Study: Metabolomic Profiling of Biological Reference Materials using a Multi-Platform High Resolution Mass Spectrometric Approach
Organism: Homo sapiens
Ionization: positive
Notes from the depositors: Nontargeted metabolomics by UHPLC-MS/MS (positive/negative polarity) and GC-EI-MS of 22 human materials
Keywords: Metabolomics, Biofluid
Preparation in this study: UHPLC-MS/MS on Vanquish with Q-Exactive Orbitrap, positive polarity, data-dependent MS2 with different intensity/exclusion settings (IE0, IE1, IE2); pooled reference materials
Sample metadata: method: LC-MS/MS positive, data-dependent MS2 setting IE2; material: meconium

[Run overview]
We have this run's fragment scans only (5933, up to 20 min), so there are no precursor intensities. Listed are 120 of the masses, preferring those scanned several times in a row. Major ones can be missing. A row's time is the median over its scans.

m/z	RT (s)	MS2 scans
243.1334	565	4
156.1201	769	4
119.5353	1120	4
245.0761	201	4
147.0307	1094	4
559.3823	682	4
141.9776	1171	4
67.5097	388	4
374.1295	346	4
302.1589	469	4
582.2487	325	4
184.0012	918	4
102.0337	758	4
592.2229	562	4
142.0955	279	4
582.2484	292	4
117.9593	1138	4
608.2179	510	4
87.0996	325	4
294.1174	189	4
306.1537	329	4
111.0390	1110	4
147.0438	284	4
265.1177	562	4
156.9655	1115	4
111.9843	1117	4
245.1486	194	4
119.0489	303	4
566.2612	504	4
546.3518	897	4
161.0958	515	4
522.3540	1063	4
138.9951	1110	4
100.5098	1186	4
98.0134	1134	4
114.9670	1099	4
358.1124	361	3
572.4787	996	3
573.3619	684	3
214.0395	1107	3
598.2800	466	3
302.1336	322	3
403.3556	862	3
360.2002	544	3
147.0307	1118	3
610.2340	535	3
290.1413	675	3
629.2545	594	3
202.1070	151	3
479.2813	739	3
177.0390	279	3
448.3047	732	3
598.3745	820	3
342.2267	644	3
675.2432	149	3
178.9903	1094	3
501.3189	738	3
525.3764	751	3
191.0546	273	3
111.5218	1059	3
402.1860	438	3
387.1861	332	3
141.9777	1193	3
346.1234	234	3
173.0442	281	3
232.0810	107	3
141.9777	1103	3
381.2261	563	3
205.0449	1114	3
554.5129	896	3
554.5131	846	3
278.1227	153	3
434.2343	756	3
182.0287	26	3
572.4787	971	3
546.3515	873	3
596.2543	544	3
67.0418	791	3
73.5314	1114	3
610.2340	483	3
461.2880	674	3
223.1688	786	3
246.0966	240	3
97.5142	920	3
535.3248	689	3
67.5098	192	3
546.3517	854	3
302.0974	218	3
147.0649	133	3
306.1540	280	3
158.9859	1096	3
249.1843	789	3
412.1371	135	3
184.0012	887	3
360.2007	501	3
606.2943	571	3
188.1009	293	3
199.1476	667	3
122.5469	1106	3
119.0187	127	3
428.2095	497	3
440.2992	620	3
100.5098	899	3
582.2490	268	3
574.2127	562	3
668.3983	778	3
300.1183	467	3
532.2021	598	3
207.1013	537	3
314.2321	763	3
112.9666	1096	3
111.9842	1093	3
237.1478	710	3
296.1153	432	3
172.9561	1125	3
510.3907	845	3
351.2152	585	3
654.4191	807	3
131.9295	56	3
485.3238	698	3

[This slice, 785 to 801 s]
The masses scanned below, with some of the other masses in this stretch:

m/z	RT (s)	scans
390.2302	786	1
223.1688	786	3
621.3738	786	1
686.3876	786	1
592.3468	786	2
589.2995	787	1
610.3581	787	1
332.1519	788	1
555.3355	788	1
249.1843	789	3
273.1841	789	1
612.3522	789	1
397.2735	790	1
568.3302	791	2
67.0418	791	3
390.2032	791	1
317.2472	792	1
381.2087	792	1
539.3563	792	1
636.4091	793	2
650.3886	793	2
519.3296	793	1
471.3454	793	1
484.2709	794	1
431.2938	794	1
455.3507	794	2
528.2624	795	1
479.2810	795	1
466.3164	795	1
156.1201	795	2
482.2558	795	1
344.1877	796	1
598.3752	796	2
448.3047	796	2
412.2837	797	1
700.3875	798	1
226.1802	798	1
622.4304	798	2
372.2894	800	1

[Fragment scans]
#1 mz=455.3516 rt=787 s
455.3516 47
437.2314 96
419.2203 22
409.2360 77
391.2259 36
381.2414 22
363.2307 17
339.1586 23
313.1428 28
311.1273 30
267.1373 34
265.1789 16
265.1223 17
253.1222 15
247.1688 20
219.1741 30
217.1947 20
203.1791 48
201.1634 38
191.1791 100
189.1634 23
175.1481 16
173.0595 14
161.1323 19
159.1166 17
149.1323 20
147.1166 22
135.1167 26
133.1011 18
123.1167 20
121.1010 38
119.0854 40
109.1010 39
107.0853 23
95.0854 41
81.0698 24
Ion formula C30H47O3+; adduct and structure open. Class: Prenol lipids.
Peaks: 455.3516 = C30H47O3+ precursor | 265.1789 = C16H25O3+ (C14H22 lost) | 247.1688 = C16H23O2+ | 219.1741 = C15H23O+ | 217.1947 = C16H25+ | 203.1791 = C15H23+ | 201.1634 = C15H21+ | 191.1791 = C14H23+ | 189.1634 = C14H21+ | 175.1481 = C13H19+ | 173.0595 = C11H9O2+ | 161.1323 = C12H17+ | 159.1166 = C12H15+ | 149.1323 = C11H17+ | 147.1166 = C11H15+ | 135.1167 = C10H15+ | 133.1011 = C10H13+ | 123.1167 = C9H15+ | 121.1010 = C9H13+ | 119.0854 = C9H11+ | 109.1010 = C8H13+ | 107.0853 = C8H11+ | 95.0854 = C7H11+ | 81.0698 = C6H9+

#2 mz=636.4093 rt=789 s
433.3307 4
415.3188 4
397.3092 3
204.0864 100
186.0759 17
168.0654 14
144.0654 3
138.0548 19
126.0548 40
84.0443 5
Ion formula C35H58NO9+; adduct and structure open. Another ion of the same compound would help confirm this.
Peaks: 415.3188 = C27H43O3+ | 204.0864 = C8H14NO5+ | 186.0759 = C8H12NO4+ | 168.0654 = C8H10NO3+ | 138.0548 = C7H8NO2+ | 126.0548 = C6H8NO2+ | 84.0443 = C4H6NO+

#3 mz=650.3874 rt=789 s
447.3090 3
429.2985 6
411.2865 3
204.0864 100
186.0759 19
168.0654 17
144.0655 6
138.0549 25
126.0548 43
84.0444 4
Ion formula C35H56NO10+; adduct and structure open.
Peaks: 429.2985 = C27H41O4+ | 204.0864 = C8H14NO5+ | 186.0759 = C8H12NO4+ | 168.0654 = C8H10NO3+ | 144.0655 = C6H10NO3+ | 138.0549 = C7H8NO2+ | 126.0548 = C6H8NO2+ | 84.0444 = C4H6NO+

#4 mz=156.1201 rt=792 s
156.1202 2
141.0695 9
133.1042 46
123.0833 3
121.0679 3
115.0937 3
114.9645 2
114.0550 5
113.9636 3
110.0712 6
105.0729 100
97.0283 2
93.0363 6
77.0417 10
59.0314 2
No annotation.

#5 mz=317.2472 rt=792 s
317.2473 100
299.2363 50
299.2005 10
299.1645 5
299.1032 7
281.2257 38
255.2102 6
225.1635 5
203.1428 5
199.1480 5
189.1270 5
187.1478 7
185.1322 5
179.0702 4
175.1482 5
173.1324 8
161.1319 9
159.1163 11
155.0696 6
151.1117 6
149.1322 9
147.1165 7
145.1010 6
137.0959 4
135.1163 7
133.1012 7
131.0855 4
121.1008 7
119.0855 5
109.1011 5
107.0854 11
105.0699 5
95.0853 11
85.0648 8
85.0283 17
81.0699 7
Ion formula C21H33O2+; adduct and structure open. May be an in-source fragment.
Peaks: 317.2473 = C21H33O2+ precursor | 299.2363 = C21H31O+ (H2O lost) | 281.2257 = C21H29+ (2 H2O lost) | 255.2102 = C19H27+ (C2H6O2 lost) | 203.1428 = C14H19O+ (C7H14O lost) | 199.1480 = C15H19+ (C6H14O2 lost) | 189.1270 = C13H17O+ (C8H16O lost) | 187.1478 = C14H19+ (C7H14O2 lost) | 185.1322 = C14H17+ (C7H16O2 lost) | 175.1482 = C13H19+ (C8H14O2 lost) | 173.1324 = C13H17+ (C8H16O2 lost) | 161.1319 = C12H17+ (C9H16O2 lost) | 159.1163 = C12H15+ (C9H18O2 lost) | 151.1117 = C10H15O+ (C11H18O lost) | 149.1322 = C11H17+ (C10H16O2 lost) | 147.1165 = C11H15+ (C10H18O2 lost) | 145.1010 = C11H13+ (C10H20O2 lost) | 137.0959 = C9H13O+ (C12H20O lost) | 135.1163 = C10H15+ (C11H18O2 lost) | 133.1012 = C10H13+ (C11H20O2 lost) | 131.0855 = C10H11+ (C11H22O2 lost) | 121.1008 = C9H13+ (C12H20O2 lost) | 119.0855 = C9H11+ (C12H22O2 lost) | 109.1011 = C8H13+ | 107.0854 = C8H11+ | 105.0699 = C8H9+ | 95.0853 = C7H11+ | 85.0648 = C5H9O+ | 85.0283 = C4H5O2+ | 81.0699 = C6H9+

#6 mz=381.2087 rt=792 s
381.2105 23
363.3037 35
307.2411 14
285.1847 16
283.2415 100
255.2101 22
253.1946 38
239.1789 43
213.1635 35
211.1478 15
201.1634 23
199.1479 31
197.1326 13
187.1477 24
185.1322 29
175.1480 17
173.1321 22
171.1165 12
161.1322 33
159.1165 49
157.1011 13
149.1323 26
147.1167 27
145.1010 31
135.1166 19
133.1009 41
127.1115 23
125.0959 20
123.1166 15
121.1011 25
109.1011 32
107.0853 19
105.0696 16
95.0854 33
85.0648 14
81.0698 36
Ion formula probably C21H33O4S+.
Peaks: 381.2105 = C21H33O4S+ precursor | 285.1847 = C19H25O2+ | 283.2415 = C21H31+ (H2O4S lost) | 255.2101 = C19H27+ (C2H6O4S lost) | 253.1946 = C19H25+ | 239.1789 = C18H23+ | 213.1635 = C16H21+ (C5H12O4S lost) | 211.1478 = C16H19+ | 201.1634 = C15H21+ (C6H12O4S lost) | 199.1479 = C15H19+ (C6H14O4S lost) | 197.1326 = C15H17+ | 187.1477 = C14H19+ (C7H14O4S lost) | 185.1322 = C14H17+ (C7H16O4S lost) | 175.1480 = C13H19+ | 173.1321 = C13H17+ | 171.1165 = C13H15+ | 161.1322 = C12H17+ | 159.1165 = C12H15+ | 157.1011 = C12H13+ | 149.1323 = C11H17+ | 147.1167 = C11H15+ | 145.1010 = C11H13+ | 135.1166 = C10H15+ | 133.1009 = C10H13+ | 127.1115 = C8H15O+ | 125.0959 = C8H13O+ | 123.1166 = C9H15+ | 121.1011 = C9H13+ | 109.1011 = C8H13+ | 107.0853 = C8H11+ | 105.0696 = C8H9+ | 95.0854 = C7H11+ | 85.0648 = C5H9O+ | 81.0698 = C6H9+

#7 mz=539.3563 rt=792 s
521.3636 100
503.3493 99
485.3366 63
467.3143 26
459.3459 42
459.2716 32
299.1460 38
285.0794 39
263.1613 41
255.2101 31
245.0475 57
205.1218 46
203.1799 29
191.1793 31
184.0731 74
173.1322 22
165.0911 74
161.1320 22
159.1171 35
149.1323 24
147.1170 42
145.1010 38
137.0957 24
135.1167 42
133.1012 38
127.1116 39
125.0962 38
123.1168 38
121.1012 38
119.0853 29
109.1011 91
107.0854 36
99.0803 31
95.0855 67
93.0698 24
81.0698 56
Fragments with one fitting formula: 173.1322 C13H17+, 165.0911 C10H13O2+, 161.1320 C12H17+, 159.1171 C12H15+, 149.1323 C11H17+, 147.1170 C11H15+, 145.1010 C11H13+, 137.0957 C9H13O+, 135.1167 C10H15+, 133.1012 C10H13+, 127.1116 C8H15O+, 125.0962 C8H13O+, 123.1168 C9H15+, 121.1012 C9H13+, 119.0853 C9H11+, 109.1011 C8H13+, 107.0854 C8H11+, 99.0803 C6H11O+, 95.0855 C7H11+, 93.0698 C7H9+, 81.0698 C6H9+.

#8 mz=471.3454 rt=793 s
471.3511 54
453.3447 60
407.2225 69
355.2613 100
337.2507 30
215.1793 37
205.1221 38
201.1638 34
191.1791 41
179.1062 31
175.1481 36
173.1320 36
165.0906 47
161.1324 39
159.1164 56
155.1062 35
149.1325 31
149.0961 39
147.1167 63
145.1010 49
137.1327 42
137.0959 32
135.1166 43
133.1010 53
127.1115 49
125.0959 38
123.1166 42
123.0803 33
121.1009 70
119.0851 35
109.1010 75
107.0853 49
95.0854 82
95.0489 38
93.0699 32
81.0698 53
Likely formula C30H46O4 ([M+H]+, ion C30H47O4+).
Peaks: 471.3511 = C30H47O4+ precursor | 215.1793 = C16H23+ | 205.1221 = C13H17O2+ | 201.1638 = C15H21+ | 191.1791 = C14H23+ | 179.1062 = C11H15O2+ | 175.1481 = C13H19+ | 173.1320 = C13H17+ | 165.0906 = C10H13O2+ | 161.1324 = C12H17+ | 159.1164 = C12H15+ | 155.1062 = C9H15O2+ | 149.1325 = C11H17+ | 149.0961 = C10H13O+ | 147.1167 = C11H15+ | 145.1010 = C11H13+ | 137.1327 = C10H17+ | 137.0959 = C9H13O+ | 135.1166 = C10H15+ | 133.1010 = C10H13+ | 127.1115 = C8H15O+ | 125.0959 = C8H13O+ | 123.1166 = C9H15+ | 123.0803 = C8H11O+ | 121.1009 = C9H13+ | 119.0851 = C9H11+ | 109.1010 = C8H13+ | 107.0853 = C8H11+ | 95.0854 = C7H11+ | 95.0489 = C6H7O+ | 93.0699 = C7H9+ | 81.0698 = C6H9+

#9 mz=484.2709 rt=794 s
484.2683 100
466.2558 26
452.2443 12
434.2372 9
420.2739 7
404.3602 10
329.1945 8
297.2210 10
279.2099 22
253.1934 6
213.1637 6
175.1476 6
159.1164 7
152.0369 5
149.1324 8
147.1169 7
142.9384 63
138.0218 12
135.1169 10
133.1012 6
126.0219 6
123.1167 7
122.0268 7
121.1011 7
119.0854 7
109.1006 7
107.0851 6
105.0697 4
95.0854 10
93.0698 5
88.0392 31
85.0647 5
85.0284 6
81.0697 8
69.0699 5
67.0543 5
Precursor loses CH4O to 452.2443. Fragments with one fitting formula: 159.1164 C12H15+, 149.1324 C11H17+, 147.1169 C11H15+, 135.1169 C10H15+, 133.1012 C10H13+, 123.1167 C9H15+, 121.1011 C9H13+, 119.0854 C9H11+, 109.1006 C8H13+, 107.0851 C8H11+, 105.0697 C8H9+, 95.0854 C7H11+, 93.0698 C7H9+, 88.0392 C3H6NO2+, 85.0647 C5H9O+, 85.0284 C4H5O2+, 81.0697 C6H9+, 69.0699 C5H9+, 67.0543 C5H7+.

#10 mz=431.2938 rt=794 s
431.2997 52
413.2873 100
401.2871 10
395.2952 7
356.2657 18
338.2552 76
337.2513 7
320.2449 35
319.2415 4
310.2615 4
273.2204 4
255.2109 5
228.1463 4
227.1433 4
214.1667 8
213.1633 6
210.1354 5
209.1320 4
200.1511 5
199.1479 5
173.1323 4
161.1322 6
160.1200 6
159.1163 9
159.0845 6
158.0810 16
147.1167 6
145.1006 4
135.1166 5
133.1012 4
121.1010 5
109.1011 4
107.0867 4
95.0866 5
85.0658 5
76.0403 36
Fragments with one fitting formula: 161.1322 C12H17+, 159.1163 C12H15+, 158.0810 C7H12NO3+, 147.1167 C11H15+, 121.1010 C9H13+.

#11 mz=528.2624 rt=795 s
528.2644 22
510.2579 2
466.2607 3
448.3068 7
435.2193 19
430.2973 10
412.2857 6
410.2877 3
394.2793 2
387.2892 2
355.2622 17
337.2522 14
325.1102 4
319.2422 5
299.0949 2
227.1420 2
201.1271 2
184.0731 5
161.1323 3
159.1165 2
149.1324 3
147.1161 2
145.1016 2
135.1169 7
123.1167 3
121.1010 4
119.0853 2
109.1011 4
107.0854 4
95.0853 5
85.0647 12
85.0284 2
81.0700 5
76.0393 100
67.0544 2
Likely formula C26H41NO8S ([M+H]+, ion C26H42NO8S+).
Peaks: 528.2644 = C26H42NO8S+ precursor | 448.3068 = C26H42NO5+ (SO3 lost) | 435.2193 = C24H35O5S+ (C2H7NO3 lost) | 355.2622 = C24H35O2+ (C2H7NO6S lost) | 337.2522 = C24H33O+ | 325.1102 = C16H21O5S+ | 319.2422 = C24H31+ | 135.1169 = C10H15+ | 109.1011 = C8H13+ | 107.0854 = C8H11+ | 95.0853 = C7H11+ | 85.0647 = C5H9O+ | 81.0700 = C6H9+ | 76.0393 = C2H6NO2+
Possible structures for C26H41NO8S [M+H]+ (probability): CC(CCC(=O)NCC(=O)O)C1CCC2C3C(=O)CC4CC(OS(=O)(=O)O)CCC4(C)C3CCC12C (in silico) (0.18) | none of these (0.82)

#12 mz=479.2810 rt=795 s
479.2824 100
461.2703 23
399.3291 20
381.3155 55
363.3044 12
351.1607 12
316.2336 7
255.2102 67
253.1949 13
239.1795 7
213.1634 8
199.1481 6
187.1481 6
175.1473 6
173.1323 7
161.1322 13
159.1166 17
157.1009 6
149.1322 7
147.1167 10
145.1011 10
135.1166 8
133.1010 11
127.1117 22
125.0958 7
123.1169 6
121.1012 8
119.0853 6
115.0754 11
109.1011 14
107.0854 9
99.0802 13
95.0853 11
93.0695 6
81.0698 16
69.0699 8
Precursor loses H2O to 461.2703. Tentative formulas, best first: C27H43O5S+, score 0.90. If C27H43O5S+: assigned ions: 461.2703 C27H41O4S+, 381.3155 C27H41O+, 351.1607 C19H27O4S+, 255.2102 C19H27+, 253.1949 C19H25+, 239.1795 C18H23+, 213.1634 C16H21+, 199.1481 C15H19+, 187.1481 C14H19+, 175.1473 C13H19+, 173.1323 C13H17+, 161.1322 C12H17+, 159.1166 C12H15+, 157.1009 C12H13+, 149.1322 C11H17+, 147.1167 C11H15+, 145.1011 C11H13+, 135.1166 C10H15+, 133.1010 C10H13+, 127.1117 C8H15O+, 125.0958 C8H13O+, 123.1169 C9H15+, 121.1012 C9H13+, 119.0853 C9H11+, 115.0754 C6H11O2+, 109.1011 C8H13+, 107.0854 C8H11+, 99.0802 C6H11O+, 95.0853 C7H11+, 93.0695 C7H9+, 81.0698 C6H9+, 69.0699 C5H9+.

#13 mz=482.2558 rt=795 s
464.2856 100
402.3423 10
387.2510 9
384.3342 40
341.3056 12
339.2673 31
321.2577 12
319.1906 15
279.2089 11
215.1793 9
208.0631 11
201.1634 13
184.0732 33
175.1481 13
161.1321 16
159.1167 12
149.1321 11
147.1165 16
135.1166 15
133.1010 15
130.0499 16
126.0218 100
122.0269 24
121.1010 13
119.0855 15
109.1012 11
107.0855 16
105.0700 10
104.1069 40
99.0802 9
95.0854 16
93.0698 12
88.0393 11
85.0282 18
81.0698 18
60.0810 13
Fragments with one fitting formula: 161.1321 C12H17+, 159.1167 C12H15+, 149.1321 C11H17+, 147.1165 C11H15+, 135.1166 C10H15+, 133.1010 C10H13+, 130.0499 C5H8NO3+, 121.1010 C9H13+, 119.0855 C9H11+, 109.1012 C8H13+, 107.0855 C8H11+, 105.0700 C8H9+, 104.1069 C5H14NO+, 99.0802 C6H11O+, 95.0854 C7H11+, 93.0698 C7H9+, 88.0393 C3H6NO2+, 85.0282 C4H5O2+, 81.0698 C6H9+, 60.0810 C3H10N+. Possible markers: 104.1069 (choline), 85.0282 (the acylcarnitine marker).

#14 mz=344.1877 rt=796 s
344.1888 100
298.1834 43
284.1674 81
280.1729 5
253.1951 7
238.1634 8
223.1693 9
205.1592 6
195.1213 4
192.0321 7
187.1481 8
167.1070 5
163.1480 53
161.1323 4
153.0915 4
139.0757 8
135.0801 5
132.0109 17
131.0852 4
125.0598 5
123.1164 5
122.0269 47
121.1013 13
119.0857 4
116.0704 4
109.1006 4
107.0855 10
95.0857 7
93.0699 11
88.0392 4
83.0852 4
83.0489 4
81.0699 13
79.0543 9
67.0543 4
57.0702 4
Likely formula C17H29NO4S ([M+H]+, ion C17H30NO4S+).
Peaks: 344.1888 = C17H30NO4S+ precursor | 298.1834 = C16H28NO2S+ (CH2O2 lost) | 284.1674 = C15H26NO2S+ (C2H4O2 lost) | 280.1729 = C16H26NOS+ (CH2O2 + H2O lost) | 223.1693 = C14H23O2+ (C3H7NO2S lost) | 205.1592 = C14H21O+ (C3H9NO3S lost) | 192.0321 = C6H10NO4S+ (C11H20 lost) | 187.1481 = C14H19+ | 167.1070 = C10H15O2+ (C7H15NO2S lost) | 163.1480 = C12H19+ (C5H11NO4S lost) | 161.1323 = C12H17+ (C5H13NO4S lost) | 153.0915 = C9H13O2+ (C8H17NO2S lost) | 139.0757 = C8H11O2+ | 135.0801 = C9H11O+ | 132.0109 = C4H6NO2S+ | 131.0852 = C10H11+ | 125.0598 = C7H9O2+ | 123.1164 = C9H15+ | 122.0269 = C3H8NO2S+ | 121.1013 = C9H13+ | 119.0857 = C9H11+ | 116.0704 = C5H10NO2+ | 109.1006 = C8H13+ | 107.0855 = C8H11+ | 95.0857 = C7H11+ | 93.0699 = C7H9+ | 88.0392 = C3H6NO2+ | 83.0852 = C6H11+ | 83.0489 = C5H7O+ | 81.0699 = C6H9+ | 79.0543 = C6H7+ | 67.0543 = C5H7+ | 57.0702 = C4H9+

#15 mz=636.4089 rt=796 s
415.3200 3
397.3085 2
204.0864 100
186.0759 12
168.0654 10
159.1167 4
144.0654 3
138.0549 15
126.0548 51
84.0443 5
Ion formula C35H58NO9+; adduct and structure open. Another ion of the same compound would help confirm this.
Peaks: 204.0864 = C8H14NO5+ | 186.0759 = C8H12NO4+ | 168.0654 = C8H10NO3+ | 138.0549 = C7H8NO2+ | 126.0548 = C6H8NO2+ | 84.0443 = C4H6NO+

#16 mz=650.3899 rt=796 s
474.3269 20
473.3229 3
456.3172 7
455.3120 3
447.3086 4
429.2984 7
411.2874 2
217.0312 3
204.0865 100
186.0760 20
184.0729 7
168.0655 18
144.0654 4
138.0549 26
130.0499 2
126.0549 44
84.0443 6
Ion formula C35H56NO10+; adduct and structure open.
Peaks: 456.3172 = C21H46NO9+ (C14H10O lost) | 429.2984 = C27H41O4+ | 204.0865 = C8H14NO5+ | 186.0760 = C8H12NO4+ | 168.0655 = C8H10NO3+ | 138.0549 = C7H8NO2+ | 126.0549 = C6H8NO2+ | 84.0443 = C4H6NO+

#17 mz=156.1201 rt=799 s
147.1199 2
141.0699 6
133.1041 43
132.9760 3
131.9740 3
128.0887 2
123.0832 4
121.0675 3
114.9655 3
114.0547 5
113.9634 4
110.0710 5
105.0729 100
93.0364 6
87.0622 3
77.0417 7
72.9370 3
No confident match or formula.

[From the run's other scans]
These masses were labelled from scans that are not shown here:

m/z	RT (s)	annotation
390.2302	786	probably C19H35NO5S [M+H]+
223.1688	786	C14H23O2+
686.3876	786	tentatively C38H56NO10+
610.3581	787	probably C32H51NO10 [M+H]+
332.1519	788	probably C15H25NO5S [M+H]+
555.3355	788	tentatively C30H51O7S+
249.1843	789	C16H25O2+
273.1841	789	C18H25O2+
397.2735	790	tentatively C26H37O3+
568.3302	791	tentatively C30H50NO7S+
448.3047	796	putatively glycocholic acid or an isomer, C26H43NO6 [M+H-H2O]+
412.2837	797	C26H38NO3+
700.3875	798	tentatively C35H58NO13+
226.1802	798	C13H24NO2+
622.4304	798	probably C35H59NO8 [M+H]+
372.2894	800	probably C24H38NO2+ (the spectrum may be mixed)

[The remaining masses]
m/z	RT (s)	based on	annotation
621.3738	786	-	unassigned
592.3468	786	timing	probably [M+H-H2O]+ of the molecule that gives 610.3581 (C32H51NO10)
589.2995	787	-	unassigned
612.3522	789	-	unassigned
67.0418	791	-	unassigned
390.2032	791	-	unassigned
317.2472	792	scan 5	C21H33O2+
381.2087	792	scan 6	tentatively C21H33O4S+
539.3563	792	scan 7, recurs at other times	unassigned (perhaps background, or a peak's tail)
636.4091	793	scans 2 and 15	probably C35H58NO9+
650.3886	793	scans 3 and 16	C35H56NO10+
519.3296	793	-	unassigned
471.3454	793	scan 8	probably C30H46O4 [M+H]+
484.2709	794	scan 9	unassigned
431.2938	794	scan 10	unassigned
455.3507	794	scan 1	C30H47O3+
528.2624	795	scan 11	probably C26H41NO8S [M+H]+
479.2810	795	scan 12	unassigned
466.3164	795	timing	probably [M+H]+ of the molecule that gives 448.3047 (putatively glycocholic acid or an isomer)
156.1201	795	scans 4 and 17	unassigned
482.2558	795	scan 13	unassigned
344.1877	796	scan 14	probably C17H29NO4S [M+H]+
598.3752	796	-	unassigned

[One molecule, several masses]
- At 787 s, 2 masses probably come from one molecule, C32H51NO10: 610.3581 [M+H]+ and 592.3468 [M+H-H2O]+.
- At 796 s, 2 masses probably come from one molecule, putatively glycocholic acid or an isomer (C26H43NO6): 448.3047 [M+H-H2O]+ and 466.3164 [M+H]+.